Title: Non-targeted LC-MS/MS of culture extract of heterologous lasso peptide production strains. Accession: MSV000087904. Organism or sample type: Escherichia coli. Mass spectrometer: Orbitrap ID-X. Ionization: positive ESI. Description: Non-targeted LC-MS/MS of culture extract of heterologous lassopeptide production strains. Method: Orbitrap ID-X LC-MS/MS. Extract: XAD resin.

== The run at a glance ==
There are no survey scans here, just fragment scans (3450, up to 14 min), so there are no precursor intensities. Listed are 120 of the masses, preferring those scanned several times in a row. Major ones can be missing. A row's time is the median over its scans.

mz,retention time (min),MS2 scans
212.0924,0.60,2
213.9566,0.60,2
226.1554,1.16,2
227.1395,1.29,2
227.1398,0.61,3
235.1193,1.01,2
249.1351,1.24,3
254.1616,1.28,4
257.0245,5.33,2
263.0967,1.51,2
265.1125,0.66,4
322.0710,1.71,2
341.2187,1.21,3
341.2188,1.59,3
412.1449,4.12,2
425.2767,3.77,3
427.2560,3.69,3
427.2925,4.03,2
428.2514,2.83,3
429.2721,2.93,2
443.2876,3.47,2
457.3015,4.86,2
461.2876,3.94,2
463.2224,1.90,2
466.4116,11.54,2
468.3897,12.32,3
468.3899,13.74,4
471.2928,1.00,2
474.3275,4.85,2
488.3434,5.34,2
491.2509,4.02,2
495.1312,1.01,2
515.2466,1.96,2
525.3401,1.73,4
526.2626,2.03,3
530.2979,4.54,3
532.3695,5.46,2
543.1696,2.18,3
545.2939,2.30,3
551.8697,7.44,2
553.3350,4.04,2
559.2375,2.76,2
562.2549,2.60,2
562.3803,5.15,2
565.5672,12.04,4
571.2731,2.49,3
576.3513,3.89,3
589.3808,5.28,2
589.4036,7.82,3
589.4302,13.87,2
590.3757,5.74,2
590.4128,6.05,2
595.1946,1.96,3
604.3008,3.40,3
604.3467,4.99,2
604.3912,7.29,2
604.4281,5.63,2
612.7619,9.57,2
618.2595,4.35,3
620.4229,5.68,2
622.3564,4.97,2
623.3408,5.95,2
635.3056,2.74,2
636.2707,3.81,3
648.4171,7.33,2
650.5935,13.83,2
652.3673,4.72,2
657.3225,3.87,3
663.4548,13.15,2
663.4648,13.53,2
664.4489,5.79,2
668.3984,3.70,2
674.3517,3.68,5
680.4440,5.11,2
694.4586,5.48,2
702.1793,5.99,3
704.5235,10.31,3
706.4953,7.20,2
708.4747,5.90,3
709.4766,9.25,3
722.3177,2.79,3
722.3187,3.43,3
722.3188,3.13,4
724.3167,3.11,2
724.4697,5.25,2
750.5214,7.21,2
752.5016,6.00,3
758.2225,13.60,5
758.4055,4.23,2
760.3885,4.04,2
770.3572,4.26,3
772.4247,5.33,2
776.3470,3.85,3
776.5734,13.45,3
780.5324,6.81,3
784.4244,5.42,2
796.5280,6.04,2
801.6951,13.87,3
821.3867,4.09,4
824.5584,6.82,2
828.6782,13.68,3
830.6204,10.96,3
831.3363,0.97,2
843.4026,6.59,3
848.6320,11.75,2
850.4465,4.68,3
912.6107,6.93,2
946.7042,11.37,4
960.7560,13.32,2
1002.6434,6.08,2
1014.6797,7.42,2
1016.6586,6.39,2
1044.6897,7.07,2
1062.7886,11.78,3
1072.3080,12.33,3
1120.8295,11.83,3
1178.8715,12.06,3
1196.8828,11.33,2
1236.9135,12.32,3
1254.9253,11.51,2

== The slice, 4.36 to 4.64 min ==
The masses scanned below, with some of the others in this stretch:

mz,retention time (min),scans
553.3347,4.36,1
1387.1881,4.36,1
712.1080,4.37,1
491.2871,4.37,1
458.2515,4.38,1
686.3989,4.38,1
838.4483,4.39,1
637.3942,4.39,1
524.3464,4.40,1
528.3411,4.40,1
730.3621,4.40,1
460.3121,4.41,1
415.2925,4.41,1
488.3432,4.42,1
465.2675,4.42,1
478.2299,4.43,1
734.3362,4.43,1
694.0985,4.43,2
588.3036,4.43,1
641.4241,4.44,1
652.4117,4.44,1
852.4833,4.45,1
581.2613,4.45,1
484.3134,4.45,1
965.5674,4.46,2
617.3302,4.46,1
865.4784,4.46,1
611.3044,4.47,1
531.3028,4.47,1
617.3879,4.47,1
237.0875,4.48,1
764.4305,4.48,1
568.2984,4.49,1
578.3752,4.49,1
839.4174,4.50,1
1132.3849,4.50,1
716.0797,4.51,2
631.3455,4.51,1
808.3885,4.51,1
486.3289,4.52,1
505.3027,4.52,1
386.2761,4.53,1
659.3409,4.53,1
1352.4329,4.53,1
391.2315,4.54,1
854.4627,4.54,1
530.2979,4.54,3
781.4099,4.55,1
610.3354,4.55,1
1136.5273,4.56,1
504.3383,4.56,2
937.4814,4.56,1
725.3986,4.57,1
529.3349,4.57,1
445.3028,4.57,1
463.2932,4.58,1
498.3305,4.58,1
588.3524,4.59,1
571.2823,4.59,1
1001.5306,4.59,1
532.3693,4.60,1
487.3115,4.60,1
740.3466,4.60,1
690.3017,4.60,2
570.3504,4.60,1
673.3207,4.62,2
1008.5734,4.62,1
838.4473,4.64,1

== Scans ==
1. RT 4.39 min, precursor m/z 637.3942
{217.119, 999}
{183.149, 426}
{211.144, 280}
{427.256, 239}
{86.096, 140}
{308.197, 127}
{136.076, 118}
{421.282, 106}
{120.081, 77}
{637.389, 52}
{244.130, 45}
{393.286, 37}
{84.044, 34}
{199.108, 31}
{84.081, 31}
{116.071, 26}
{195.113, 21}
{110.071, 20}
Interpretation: Small ions: 120.081 C8H10N+, 86.096 C5H12N+. No formula scored well. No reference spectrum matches.

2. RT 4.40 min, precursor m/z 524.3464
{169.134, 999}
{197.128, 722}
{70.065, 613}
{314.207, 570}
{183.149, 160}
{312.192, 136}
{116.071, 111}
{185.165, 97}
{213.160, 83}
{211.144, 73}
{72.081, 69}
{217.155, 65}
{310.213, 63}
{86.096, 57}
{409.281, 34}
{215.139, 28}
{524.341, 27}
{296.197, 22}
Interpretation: C26H46N5O6+; most likely C26H45N5O6 as [M+H]+. No structure assigned.
Fragment ions:
- 524.341: precursor
- 314.207: C15H28N3O4+
- 312.192: C15H26N3O4+
- 310.213: C16H28N3O3+
- 217.155: C10H21N2O3+
- 213.160: C11H21N2O2+
- 211.144: C11H19N2O2+
- 197.128: C10H17N2O2+
- 185.165: C10H21N2O+
- 183.149: C10H19N2O+
- 169.134: C9H17N2O+
- 116.071: C5H10NO2+
- 86.096: C5H12N+
- 72.081: C4H10N+
- 70.065: C4H8N+
Structure candidates for C26H45N5O6 [M+H]+, most likely first:
- CC(C)CC(NC(=O)C(N)C(C)C)C(=O)N1CCCC1C(=O)NC(C(=O)N1CCCC1C(=O)O)C(C)C, p=56%
- CCC(C)C(NC(=O)C(N)C(C)C)C(=O)N1CCCC1C(=O)NC(C(=O)N1CCCC1C(=O)O)C(C)C (in silico), p=3%
- none of these, p=41%

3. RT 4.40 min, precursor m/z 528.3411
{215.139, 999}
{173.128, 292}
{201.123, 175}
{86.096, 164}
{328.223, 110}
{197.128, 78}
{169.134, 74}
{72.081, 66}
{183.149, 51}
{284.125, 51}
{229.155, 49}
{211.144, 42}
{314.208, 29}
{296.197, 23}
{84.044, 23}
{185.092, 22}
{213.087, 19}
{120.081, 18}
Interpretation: C25H46N5O7+; most likely C25H45N5O7 as [M+H]+. No structure assigned.
Fragment ions:
- 328.223: C16H30N3O4+
- 284.125: C12H18N3O5+
- 229.155: C11H21N2O3+
- 215.139: C10H19N2O3+
- 211.144: C11H19N2O2+
- 201.123: C9H17N2O3+
- 197.128: C10H17N2O2+
- 183.149: C10H19N2O+
- 173.128: C8H17N2O2+
- 169.134: C9H17N2O+
- 86.096: C5H12N+
- 72.081: C4H10N+

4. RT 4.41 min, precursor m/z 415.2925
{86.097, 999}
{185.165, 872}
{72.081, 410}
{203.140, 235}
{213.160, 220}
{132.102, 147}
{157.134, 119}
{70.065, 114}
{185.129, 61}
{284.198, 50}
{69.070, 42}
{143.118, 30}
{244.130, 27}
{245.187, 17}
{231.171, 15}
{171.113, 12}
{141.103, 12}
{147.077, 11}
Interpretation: C20H39N4O5+; most likely C20H38N4O5 as [M+H]+. No structure assigned. Class: Polypeptides.
Fragment ions:
- 284.198: C14H26N3O3+ (loss of C6H13NO2)
- 213.160: C11H21N2O2+
- 203.140: C9H19N2O3+
- 185.165: C10H21N2O+
- 185.129: C9H17N2O2+
- 157.134: C8H17N2O+
- 132.102: C6H14NO2+
- 86.097: C5H12N+
- 72.081: C4H10N+
- 70.065: C4H8N+
- 69.070: C5H9+

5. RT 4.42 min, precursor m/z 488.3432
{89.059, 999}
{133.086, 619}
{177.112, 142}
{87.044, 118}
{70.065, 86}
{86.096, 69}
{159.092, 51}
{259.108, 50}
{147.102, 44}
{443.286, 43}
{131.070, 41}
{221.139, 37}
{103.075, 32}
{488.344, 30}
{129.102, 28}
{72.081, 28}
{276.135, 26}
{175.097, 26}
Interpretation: C22H50NO10+; most likely C22H46O10 as [M+NH4]+. No structure assigned. Class: Organooxygen compounds.
Fragment ions:
- 488.344: precursor
- 443.286: C20H43O10+ (loss of C2H7N)
- 177.112: C8H17O4+
- 147.102: C7H15O3+
- 131.070: C6H11O3+
- 89.059: C4H9O2+
- 87.044: C4H7O2+

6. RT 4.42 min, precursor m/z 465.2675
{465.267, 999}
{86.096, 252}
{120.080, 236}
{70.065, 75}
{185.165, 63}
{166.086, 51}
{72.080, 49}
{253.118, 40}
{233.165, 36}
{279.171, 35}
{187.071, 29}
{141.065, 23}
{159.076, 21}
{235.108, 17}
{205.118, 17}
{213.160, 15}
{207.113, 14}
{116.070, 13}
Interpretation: Small ions: 159.076 C6H11N2O3+, 141.065 C6H9N2O2+, 120.080 C8H10N+, 116.070 C5H10NO2+, 86.096 C5H12N+, 72.080 C4H10N+, 70.065 C4H8N+. Commonly read as 120.080 (phenylalanine immonium), 86.096 (leucine or isoleucine immonium), 70.065 (proline immonium), though other structures fit. Candidate ion formulas, none certain: C18H37N6O8+, score 0.11. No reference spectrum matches.

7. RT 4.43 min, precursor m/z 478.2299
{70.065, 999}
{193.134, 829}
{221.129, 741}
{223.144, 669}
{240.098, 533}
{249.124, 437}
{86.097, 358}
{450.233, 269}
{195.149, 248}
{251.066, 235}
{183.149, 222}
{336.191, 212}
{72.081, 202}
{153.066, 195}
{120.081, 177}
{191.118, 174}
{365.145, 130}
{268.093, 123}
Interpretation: Precursor loses CO to 450.233. Small ions: 153.066 C7H9N2O2+, 120.081 C8H10N+, 86.097 C5H12N+, 72.081 C4H10N+, 70.065 C4H8N+. Commonly read as 120.081 (phenylalanine immonium), 86.097 (leucine or isoleucine immonium), 70.065 (proline immonium), though other structures fit. Candidate ion formulas, none certain: C22H32N5O7+, score 0.08. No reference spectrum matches.

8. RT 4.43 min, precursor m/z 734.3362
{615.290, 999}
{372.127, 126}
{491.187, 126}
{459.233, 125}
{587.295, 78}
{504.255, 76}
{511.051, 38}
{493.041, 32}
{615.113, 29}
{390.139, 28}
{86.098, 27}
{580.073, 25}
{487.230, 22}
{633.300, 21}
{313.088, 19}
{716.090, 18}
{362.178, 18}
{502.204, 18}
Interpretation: Candidate ion formulas, none certain: C35H53NNaO14+, score 0.11. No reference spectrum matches.

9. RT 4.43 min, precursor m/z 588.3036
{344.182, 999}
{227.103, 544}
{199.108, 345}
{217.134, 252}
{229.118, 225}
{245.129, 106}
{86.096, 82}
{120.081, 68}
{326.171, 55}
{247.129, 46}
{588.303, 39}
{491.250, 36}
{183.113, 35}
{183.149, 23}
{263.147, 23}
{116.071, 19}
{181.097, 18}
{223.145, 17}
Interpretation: C29H42N5O8+; most likely C29H41N5O8 as [M+H]+. No structure assigned.
Fragment ions:
- 588.303: precursor
- 344.182: C15H26N3O6+
- 326.171: C15H24N3O5+
- 247.129: C10H19N2O5+
- 245.129: C14H17N2O2+
- 229.118: C10H17N2O4+
- 227.103: C10H15N2O4+
- 217.134: C13H17N2O+
- 199.108: C9H15N2O3+
- 120.081: C8H10N+
- 86.096: C5H12N+
Structure candidates for C29H41N5O8 [M+H]+, most likely first:
- CC(C)C(NC(=O)C(CCC(=O)O)NC(=O)C1CCCN1C(=O)C(Cc1ccccc1)NC(=O)C1CCCN1)C(=O)O (in silico), p=22%
- none of these, p=78%

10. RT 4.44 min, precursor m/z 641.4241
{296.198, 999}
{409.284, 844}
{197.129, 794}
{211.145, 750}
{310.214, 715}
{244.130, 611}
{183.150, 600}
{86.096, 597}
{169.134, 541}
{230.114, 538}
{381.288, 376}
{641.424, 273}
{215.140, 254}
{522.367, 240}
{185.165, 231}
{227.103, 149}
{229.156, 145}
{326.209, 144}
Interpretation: C31H57N6O8+; most likely C31H56N6O8 as [M+H]+. No structure assigned. Class: Polypeptides.
Fragment ions:
- 641.424: precursor
- 409.284: C23H39NO5+•
- 381.288: C22H39NO4+•
- 244.130: C10H18N3O4+
- 230.114: C9H16N3O4+
- 215.140: C10H19N2O3+
- 211.145: C11H19N2O2+
- 197.129: C10H17N2O2+
- 185.165: C10H21N2O+
- 183.150: C10H19N2O+
- 169.134: C9H17N2O+
- 86.096: C5H12N+

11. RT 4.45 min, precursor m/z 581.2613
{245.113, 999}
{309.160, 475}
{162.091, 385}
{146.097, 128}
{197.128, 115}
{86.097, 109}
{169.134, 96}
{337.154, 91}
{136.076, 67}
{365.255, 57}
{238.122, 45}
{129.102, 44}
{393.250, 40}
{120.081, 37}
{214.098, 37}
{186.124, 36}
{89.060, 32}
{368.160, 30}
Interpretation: Small ions: 169.134 C9H17N2O+, 146.097 C10H12N+, 136.076 C8H10NO+, 86.097 C5H12N+. No formula scored well. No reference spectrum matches.

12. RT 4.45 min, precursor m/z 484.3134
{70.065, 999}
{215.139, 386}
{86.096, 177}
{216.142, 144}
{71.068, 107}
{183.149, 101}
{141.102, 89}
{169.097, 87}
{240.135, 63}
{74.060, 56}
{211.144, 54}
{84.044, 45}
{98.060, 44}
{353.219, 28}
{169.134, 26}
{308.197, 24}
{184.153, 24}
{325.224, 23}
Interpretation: Ion formula probably C23H42N5O6+.
Fragment ions:
- 240.135: C11H18N3O3+
- 215.139: C10H19N2O3+
- 211.144: C11H19N2O2+
- 183.149: C10H19N2O+
- 169.097: C8H13N2O2+
- 141.102: C7H13N2O+
- 98.060: C5H8NO+
- 86.096: C5H12N+
- 84.044: C4H6NO+
- 74.060: C3H8NO+
- 70.065: C4H8N+

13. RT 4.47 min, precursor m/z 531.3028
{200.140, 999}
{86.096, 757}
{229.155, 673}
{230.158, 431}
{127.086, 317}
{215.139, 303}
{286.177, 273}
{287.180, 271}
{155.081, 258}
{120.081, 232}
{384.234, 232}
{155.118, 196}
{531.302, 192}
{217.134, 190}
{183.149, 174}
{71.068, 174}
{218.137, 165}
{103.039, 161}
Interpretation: Small ions: 155.118 C8H15N2O+, 155.081 C7H11N2O2+, 120.081 C8H10N+, 103.039 C4H7O3+, 86.096 C5H12N+. Commonly read as 120.081 (phenylalanine immonium), 86.096 (leucine or isoleucine immonium), though other structures fit. Candidate ion formulas, none certain: C24H43N4O9+, score 0.11. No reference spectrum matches.

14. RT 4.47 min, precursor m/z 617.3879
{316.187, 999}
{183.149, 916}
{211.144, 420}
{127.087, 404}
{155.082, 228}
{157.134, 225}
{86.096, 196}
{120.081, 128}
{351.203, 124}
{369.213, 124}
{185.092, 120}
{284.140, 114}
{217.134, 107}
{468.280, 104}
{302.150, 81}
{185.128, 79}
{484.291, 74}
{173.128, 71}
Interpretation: C28H53N6O9+; most likely C28H52N6O9 as [M+H]+. No structure assigned. This scan alone may not settle the call.
Fragment ions:
- 468.280: C22H38N5O6+ (loss of C6H15NO3)
- 316.187: C14H26N3O5+
- 302.150: C16H20N3O3+
- 284.140: C16H18N3O2+
- 217.134: C13H17N2O+
- 211.144: C11H19N2O2+
- 185.128: C9H17N2O2+
- 185.092: C8H13N2O3+
- 183.149: C10H19N2O+
- 173.128: C8H17N2O2+
- 157.134: C8H17N2O+
- 155.082: C7H11N2O2+
- 127.087: C6H11N2O+
- 120.081: C8H10N+
- 86.096: C5H12N+

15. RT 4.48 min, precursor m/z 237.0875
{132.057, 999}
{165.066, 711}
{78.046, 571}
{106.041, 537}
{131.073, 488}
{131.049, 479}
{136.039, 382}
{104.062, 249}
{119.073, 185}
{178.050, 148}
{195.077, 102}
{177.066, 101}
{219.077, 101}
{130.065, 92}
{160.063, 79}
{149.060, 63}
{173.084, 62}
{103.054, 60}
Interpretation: [M+H]+ of C11H12N2O4; best candidate, uncertain: N-[(2S)-1-(4-nitrophenyl)-3-oxopropan-2-yl]acetamide, CC(=O)NC(C=O)Cc1ccc([N+](=O)[O-])cc1. Class: Benzene and substituted derivatives.
Fragment ions:
- 219.077: C11H11N2O3+ (loss of H2O)
- 195.077: C9H11N2O3+ (loss of C2H2O)
- 178.050: C9H8NO3+ (loss of C2H5NO)
- 177.066: C9H9N2O2+ (loss of C2H4O2)
- 165.066: C8H9N2O2+ (loss of C3H4O2)
- 149.060: C9H9O2+ (loss of C2H4N2O2)
- 136.039: C7H6NO2+ (loss of C4H7NO2)
- 132.057: C9H8O+•
- 131.073: C9H9N+•
- 131.049: C9H7O+ (loss of C2H6N2O3)
- 130.065: C9H8N+ (loss of C2H5NO4)
- 119.073: C8H9N+•
- 106.041: C7H6O+•
- 104.062: C8H8+•
- 103.054: C8H7+ (loss of C3H6N2O4)
- 78.046: C6H6+•
Structure candidates, most likely first:
- N-[(2S)-1-(4-nitrophenyl)-3-oxopropan-2-yl]acetamide, CC(=O)NC(C=O)Cc1ccc([N+](=O)[O-])cc1 as [M+H]+, p=63%
- Corynecin I, CC(=O)NC(CO)C(O)c1ccc([N+](=O)[O-])cc1 as [M+H-H2O]+, p=14%
- none of these, p=23%

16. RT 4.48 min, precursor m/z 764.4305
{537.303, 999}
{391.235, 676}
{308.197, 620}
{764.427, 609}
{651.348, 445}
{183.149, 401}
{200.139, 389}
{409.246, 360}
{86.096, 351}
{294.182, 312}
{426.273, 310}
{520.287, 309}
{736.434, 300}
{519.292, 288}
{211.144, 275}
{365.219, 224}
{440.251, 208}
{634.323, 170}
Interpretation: Precursor loses CO to 736.434. Small ions: 86.096 C5H12N+. Commonly read as 86.096 (leucine or isoleucine immonium), though other structures fit. No formula scored well. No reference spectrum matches.

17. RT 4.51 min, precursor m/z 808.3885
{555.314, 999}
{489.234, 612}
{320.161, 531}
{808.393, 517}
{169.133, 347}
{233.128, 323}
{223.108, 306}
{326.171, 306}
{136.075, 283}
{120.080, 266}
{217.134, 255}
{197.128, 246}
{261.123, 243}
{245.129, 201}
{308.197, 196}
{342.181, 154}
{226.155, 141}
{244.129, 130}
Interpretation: Small ions: 120.080 C8H10N+. Commonly read as 120.080 (phenylalanine immonium), though other structures fit. No formula scored well. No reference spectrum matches.

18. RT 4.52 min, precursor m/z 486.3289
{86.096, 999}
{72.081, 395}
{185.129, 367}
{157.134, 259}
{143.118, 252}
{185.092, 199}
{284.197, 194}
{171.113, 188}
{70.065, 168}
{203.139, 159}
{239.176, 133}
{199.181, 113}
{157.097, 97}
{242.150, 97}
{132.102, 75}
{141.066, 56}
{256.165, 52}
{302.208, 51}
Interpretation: C23H44N5O6+; most likely C23H43N5O6 as [M+H]+. No structure assigned.
Fragment ions:
- 302.208: C14H28N3O4+ (loss of C9H16N2O2)
- 284.197: C14H26N3O3+
- 256.165: C12H22N3O3+
- 242.150: C11H20N3O3+
- 239.176: C13H23N2O2+
- 203.139: C9H19N2O3+
- 199.181: C11H23N2O+
- 185.129: C9H17N2O2+
- 185.092: C8H13N2O3+
- 171.113: C8H15N2O2+
- 157.134: C8H17N2O+
- 157.097: C7H13N2O2+
- 143.118: C7H15N2O+
- 141.066: C6H9N2O2+
- 132.102: C6H14NO2+
- 86.096: C5H12N+
- 72.081: C4H10N+
- 70.065: C4H8N+

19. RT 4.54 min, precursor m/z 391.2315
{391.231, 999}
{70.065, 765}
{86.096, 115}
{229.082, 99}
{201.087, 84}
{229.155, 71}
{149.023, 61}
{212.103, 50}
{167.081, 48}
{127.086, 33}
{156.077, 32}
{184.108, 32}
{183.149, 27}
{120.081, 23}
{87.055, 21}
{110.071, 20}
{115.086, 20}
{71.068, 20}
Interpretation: Small ions: 86.096 C5H12N+, 70.065 C4H8N+. Commonly read as 86.096 (leucine or isoleucine immonium), 70.065 (proline immonium), though other structures fit. No formula scored well. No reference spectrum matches.

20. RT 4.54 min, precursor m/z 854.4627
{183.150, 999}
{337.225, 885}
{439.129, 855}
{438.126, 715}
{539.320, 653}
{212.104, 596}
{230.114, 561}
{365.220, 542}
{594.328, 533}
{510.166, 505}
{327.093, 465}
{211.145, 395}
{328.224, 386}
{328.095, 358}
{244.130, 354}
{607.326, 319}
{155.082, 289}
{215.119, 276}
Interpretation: C38H64N9O13+; most likely C38H63N9O13 as [M+H]+. No structure assigned. This scan alone may not settle the call.
Fragment ions:
- 215.119: C13H15N2O+
- 212.104: C9H14N3O3+
- 211.145: C11H19N2O2+
- 183.150: C10H19N2O+
- 155.082: C7H11N2O2+

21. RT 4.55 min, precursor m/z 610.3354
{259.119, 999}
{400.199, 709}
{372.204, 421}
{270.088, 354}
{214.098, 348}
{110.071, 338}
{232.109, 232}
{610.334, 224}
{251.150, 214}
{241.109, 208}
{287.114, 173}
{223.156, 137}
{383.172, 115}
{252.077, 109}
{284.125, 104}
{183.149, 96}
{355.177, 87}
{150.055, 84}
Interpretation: C31H44N7O6+; most likely C31H43N7O6 as [M+H]+. No structure assigned.
Fragment ions:
- 610.334: precursor
- 400.199: C20H26N5O4+
- 383.172: C20H23N4O4+
- 372.204: C19H26N5O3+
- 355.177: C19H23N4O3+
- 287.114: C14H15N4O3+
- 270.088: C14H12N3O3+
- 259.119: C13H15N4O2+
- 252.077: C14H10N3O2+
- 251.150: C12H19N4O2+
- 241.109: C13H13N4O+
- 232.109: C12H14N3O2+
- 223.156: C11H19N4O+
- 214.098: C12H12N3O+
- 183.149: C10H19N2O+
- 150.055: C8H8NO2+
- 110.071: C5H8N3+

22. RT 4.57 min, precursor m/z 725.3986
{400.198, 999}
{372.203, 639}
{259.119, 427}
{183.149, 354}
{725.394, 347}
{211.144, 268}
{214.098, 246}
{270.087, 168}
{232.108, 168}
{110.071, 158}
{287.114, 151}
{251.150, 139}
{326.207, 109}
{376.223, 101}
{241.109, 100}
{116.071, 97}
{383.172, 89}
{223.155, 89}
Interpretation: Small ions: 116.071 C5H10NO2+, 110.071 C5H8N3+. Commonly read as 110.071 (histidine immonium), though other structures fit. No formula scored well. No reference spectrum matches.

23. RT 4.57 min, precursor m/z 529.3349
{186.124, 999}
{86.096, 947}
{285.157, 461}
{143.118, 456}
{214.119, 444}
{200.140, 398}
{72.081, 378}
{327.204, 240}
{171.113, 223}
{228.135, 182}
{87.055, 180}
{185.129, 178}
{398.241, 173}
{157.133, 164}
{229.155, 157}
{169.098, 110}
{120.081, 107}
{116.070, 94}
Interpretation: C24H45N6O7+; most likely C24H44N6O7 as [M+H]+. No structure assigned.
Fragment ions:
- 229.155: C11H21N2O3+
- 228.135: C10H18N3O3+
- 214.119: C9H16N3O3+
- 200.140: C9H18N3O2+
- 186.124: C8H16N3O2+
- 185.129: C9H17N2O2+
- 171.113: C8H15N2O2+
- 169.098: C8H13N2O2+
- 157.133: C8H17N2O+
- 143.118: C7H15N2O+
- 120.081: C8H10N+
- 116.070: C5H10NO2+
- 87.055: C3H7N2O+
- 86.096: C5H12N+
- 72.081: C4H10N+

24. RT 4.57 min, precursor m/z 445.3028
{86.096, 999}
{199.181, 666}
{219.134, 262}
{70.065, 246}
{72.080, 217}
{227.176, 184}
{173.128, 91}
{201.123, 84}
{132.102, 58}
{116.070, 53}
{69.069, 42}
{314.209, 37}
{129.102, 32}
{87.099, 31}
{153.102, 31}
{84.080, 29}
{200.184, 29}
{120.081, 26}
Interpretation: C21H41N4O6+; most likely C21H40N4O6 as [M+H]+. No structure assigned. Class: Polypeptides.
Fragment ions:
- 227.176: C12H23N2O2+
- 219.134: C9H19N2O4+
- 201.123: C9H17N2O3+
- 199.181: C11H23N2O+
- 173.128: C8H17N2O2+
- 132.102: C6H14NO2+
- 116.070: C5H10NO2+
- 86.096: C5H12N+
- 72.080: C4H10N+
- 70.065: C4H8N+
- 69.069: C5H9+

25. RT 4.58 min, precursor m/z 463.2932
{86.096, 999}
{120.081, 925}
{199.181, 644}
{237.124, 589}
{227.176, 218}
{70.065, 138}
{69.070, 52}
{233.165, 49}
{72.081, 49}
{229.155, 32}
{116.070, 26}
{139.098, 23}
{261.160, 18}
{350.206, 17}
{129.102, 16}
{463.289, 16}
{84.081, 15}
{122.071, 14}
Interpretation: Ion formula C24H39N4O5+; adduct and structure open. Class: Polypeptides.
Fragment ions:
- 463.289: precursor
- 237.124: C12H17N2O3+
- 233.165: C14H21N2O+
- 227.176: C12H23N2O2+
- 199.181: C11H23N2O+
- 120.081: C8H10N+
- 86.096: C5H12N+
- 72.081: C4H10N+
- 70.065: C4H8N+
- 69.070: C5H9+

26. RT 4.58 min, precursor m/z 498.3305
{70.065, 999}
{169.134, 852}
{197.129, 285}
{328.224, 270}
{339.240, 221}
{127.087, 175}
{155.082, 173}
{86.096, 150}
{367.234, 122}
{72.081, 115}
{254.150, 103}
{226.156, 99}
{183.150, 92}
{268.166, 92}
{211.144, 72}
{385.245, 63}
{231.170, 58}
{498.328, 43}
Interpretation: C24H44N5O6+; most likely C24H43N5O6 as [M+H]+. No structure assigned. Class: Polypeptides.
Fragment ions:
- 498.328: precursor
- 385.245: C18H33N4O5+ (loss of C6H11NO)
- 367.234: C18H31N4O4+ (loss of C6H13NO2)
- 339.240: C17H31N4O3+ (loss of C7H13NO3)
- 328.224: C16H30N3O4+ (loss of C8H14N2O2)
- 268.166: C13H22N3O3+
- 254.150: C12H20N3O3+
- 231.170: C11H23N2O3+
- 226.156: C11H20N3O2+
- 211.144: C11H19N2O2+
- 197.129: C10H17N2O2+
- 183.150: C10H19N2O+
- 169.134: C9H17N2O+
- 155.082: C7H11N2O2+
- 127.087: C6H11N2O+
- 86.096: C5H12N+
- 72.081: C4H10N+
- 70.065: C4H8N+

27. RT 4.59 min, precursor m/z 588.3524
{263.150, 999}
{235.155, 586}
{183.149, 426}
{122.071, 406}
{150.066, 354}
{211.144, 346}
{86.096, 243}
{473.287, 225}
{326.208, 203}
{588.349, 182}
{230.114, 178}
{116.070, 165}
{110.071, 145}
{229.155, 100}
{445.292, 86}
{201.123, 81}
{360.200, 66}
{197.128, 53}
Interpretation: C29H46N7O6+; most likely C29H45N7O6 as [M+H]+. No structure assigned.
Fragment ions:
- 588.349: precursor
- 473.287: C24H37N6O4+ (loss of C5H9NO2)
- 445.292: C23H37N6O3+ (loss of C6H9NO3)
- 360.200: C13H26N7O5+
- 263.150: C13H19N4O2+
- 235.155: C12H19N4O+
- 230.114: C9H16N3O4+
- 229.155: C11H21N2O3+
- 211.144: C11H19N2O2+
- 201.123: C9H17N2O3+
- 197.128: C10H17N2O2+
- 183.149: C10H19N2O+
- 150.066: C7H8N3O+
- 122.071: C6H8N3+
- 116.070: C5H10NO2+
- 110.071: C5H8N3+
- 86.096: C5H12N+

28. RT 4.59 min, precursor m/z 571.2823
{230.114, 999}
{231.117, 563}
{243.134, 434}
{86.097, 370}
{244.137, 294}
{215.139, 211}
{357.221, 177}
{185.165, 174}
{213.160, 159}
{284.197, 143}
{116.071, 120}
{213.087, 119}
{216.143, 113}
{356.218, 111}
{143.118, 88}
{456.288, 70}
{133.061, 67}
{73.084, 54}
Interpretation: Small ions: 143.118 C7H15N2O+, 116.071 C5H10NO2+, 86.097 C5H12N+. Commonly read as 86.097 (leucine or isoleucine immonium), though other structures fit. No formula scored well. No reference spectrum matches.

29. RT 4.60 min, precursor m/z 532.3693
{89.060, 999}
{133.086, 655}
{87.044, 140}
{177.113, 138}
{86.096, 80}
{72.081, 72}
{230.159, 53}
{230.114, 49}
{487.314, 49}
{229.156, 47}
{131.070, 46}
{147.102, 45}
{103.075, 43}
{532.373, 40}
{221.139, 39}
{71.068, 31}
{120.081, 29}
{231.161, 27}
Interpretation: C24H54NO11+; most likely C24H50O11 as [M+NH4]+. No structure assigned. Class: Organooxygen compounds.
Fragment ions:
- 532.373: precursor
- 177.113: C8H17O4+
- 147.102: C7H15O3+
- 131.070: C6H11O3+
- 103.075: C5H11O2+
- 89.060: C4H9O2+
- 87.044: C4H7O2+
Structure candidates for C24H50O11 [M+NH4]+, most likely first:
- CC(CO)OCC(C)OCC(C)OCC(C)OCCOCCOCCOCCOCCOCCO (in silico), p=8%
- CCCCOCCOCCOCCOCCOCCOCCOCCOCCOCCOCCO, p=8%
- CCC(C)OCCOCCOCCOCCOCCOCCOCCOCCOCCOCCO, p=4%
- none of these, p=80%

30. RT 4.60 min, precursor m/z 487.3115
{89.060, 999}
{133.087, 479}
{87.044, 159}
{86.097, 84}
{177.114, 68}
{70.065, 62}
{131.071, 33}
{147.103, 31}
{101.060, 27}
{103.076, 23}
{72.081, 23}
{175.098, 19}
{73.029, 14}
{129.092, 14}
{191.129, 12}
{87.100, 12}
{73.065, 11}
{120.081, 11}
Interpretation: Ion formula C22H47O11+; adduct and structure open. Class: Organooxygen compounds.
Fragment ions:
- 89.060: C4H9O2+
- 87.044: C4H7O2+

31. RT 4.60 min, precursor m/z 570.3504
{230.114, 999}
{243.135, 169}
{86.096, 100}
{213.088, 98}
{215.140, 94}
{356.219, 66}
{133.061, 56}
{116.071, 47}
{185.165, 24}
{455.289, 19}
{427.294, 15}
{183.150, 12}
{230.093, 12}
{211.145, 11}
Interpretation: C27H48N5O8+; most likely C27H47N5O8 as [M+H]+. No structure assigned. This scan alone may not settle the call.
Fragment ions:
- 243.135: C11H19N2O4+
- 230.114: C9H16N3O4+
- 215.140: C10H19N2O3+
- 213.088: C9H13N2O4+
- 133.061: C4H9N2O3+
- 116.071: C5H10NO2+
- 86.096: C5H12N+

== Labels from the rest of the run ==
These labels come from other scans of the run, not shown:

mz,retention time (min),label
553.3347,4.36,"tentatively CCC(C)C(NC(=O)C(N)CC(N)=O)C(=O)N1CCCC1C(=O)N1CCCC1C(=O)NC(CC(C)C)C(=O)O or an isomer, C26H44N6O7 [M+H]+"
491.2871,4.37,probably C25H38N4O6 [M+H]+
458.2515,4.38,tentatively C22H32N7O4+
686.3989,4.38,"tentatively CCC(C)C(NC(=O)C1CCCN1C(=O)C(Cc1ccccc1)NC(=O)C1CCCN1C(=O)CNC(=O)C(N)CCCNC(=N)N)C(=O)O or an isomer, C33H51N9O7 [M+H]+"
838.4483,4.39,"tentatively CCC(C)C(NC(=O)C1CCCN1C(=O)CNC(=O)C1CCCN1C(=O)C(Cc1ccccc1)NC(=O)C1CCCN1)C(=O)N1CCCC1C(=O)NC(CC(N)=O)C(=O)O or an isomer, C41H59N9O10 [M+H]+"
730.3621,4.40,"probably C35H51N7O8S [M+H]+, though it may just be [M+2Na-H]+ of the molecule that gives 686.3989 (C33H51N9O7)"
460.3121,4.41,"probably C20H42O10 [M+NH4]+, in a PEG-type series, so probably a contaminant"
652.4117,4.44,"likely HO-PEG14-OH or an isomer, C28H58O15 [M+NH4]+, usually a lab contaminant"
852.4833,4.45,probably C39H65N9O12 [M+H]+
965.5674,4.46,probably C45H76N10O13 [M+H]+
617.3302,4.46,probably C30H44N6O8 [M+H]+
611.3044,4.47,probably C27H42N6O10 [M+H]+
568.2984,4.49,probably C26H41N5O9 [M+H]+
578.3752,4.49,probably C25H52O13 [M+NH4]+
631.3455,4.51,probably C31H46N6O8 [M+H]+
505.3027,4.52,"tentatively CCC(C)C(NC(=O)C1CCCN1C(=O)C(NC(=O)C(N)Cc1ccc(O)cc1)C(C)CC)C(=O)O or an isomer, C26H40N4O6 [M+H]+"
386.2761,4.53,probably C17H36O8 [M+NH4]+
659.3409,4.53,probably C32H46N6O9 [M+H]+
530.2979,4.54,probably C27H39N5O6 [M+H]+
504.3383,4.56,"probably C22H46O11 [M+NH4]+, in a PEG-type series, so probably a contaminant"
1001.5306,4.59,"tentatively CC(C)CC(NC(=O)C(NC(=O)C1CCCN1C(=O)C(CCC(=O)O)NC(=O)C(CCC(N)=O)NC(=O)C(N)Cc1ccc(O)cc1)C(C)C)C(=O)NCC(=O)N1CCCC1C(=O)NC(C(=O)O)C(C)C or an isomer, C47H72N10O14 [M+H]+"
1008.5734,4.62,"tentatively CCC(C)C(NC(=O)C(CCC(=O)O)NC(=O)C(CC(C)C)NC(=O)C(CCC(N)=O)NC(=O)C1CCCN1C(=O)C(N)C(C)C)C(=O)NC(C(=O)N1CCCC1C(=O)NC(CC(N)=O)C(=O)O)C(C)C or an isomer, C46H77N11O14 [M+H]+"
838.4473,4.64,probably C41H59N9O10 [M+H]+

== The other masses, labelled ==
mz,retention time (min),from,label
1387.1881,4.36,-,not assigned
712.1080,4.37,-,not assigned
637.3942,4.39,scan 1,not assigned
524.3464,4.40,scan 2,probably C26H45N5O6 [M+H]+
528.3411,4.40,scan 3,probably C25H45N5O7 [M+H]+
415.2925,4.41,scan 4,probably C20H38N4O5 [M+H]+
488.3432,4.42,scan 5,probably C22H46O10 [M+NH4]+
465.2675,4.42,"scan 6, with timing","probably [M+Na]+ of the molecule that gives 460.3121 (C20H42O10), in a PEG-type series, so probably a contaminant"
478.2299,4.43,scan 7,not assigned
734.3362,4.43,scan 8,not assigned
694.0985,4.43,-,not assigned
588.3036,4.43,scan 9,probably C29H41N5O8 [M+H]+
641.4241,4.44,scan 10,probably C31H56N6O8 [M+H]+
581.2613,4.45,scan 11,not assigned
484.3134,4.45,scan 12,tentatively C23H42N5O6+
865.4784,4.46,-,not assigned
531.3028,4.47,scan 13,not assigned
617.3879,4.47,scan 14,probably C28H52N6O9 [M+H]+
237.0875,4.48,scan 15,"tentatively N-[(2S)-1-(4-nitrophenyl)-3-oxopropan-2-yl]acetamide, C11H12N2O4 [M+H]+"
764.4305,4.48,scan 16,not assigned
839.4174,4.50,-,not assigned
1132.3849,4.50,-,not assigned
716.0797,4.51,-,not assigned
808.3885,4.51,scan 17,not assigned
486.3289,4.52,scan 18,probably C23H43N5O6 [M+H]+
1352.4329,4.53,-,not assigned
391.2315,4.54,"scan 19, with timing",probably [M+Na]+ of the molecule that gives 386.2761 (C17H36O8)
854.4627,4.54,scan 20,probably C38H63N9O13 [M+H]+
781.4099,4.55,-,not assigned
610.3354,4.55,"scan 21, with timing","probably C31H43N7O6 [M+H]+, though it may just be [M+Na]+ of the molecule that gives 588.3524 (C29H45N7O6)"
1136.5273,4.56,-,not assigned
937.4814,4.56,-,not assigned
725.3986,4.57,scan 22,not assigned
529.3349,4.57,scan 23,probably C24H44N6O7 [M+H]+
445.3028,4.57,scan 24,probably C21H40N4O6 [M+H]+
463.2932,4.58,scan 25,C24H39N4O5+
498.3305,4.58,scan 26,probably C24H43N5O6 [M+H]+
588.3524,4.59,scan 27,probably C29H45N7O6 [M+H]+
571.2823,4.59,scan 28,not assigned
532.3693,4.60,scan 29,probably C24H50O11 [M+NH4]+
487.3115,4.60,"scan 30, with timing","probably [M+H]+ of the molecule that gives 504.3383 (C22H46O11), in a PEG-type series, so probably a contaminant"
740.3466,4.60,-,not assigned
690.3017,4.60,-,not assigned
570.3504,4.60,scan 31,probably C27H47N5O8 [M+H]+
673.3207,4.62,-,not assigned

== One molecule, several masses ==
- At 4.41 min, 2 masses probably come from one molecule, C20H42O10, in a PEG-type series, so probably a contaminant: 460.3121 [M+NH4]+ and 465.2675 [M+Na]+.
- At 4.53 min, 2 masses probably come from one molecule, C17H36O8: 386.2761 [M+NH4]+ and 391.2315 [M+Na]+.
- At 4.56 min, 2 masses probably come from one molecule, C22H46O11, in a PEG-type series, so probably a contaminant: 504.3383 [M+NH4]+ and 487.3115 [M+H]+.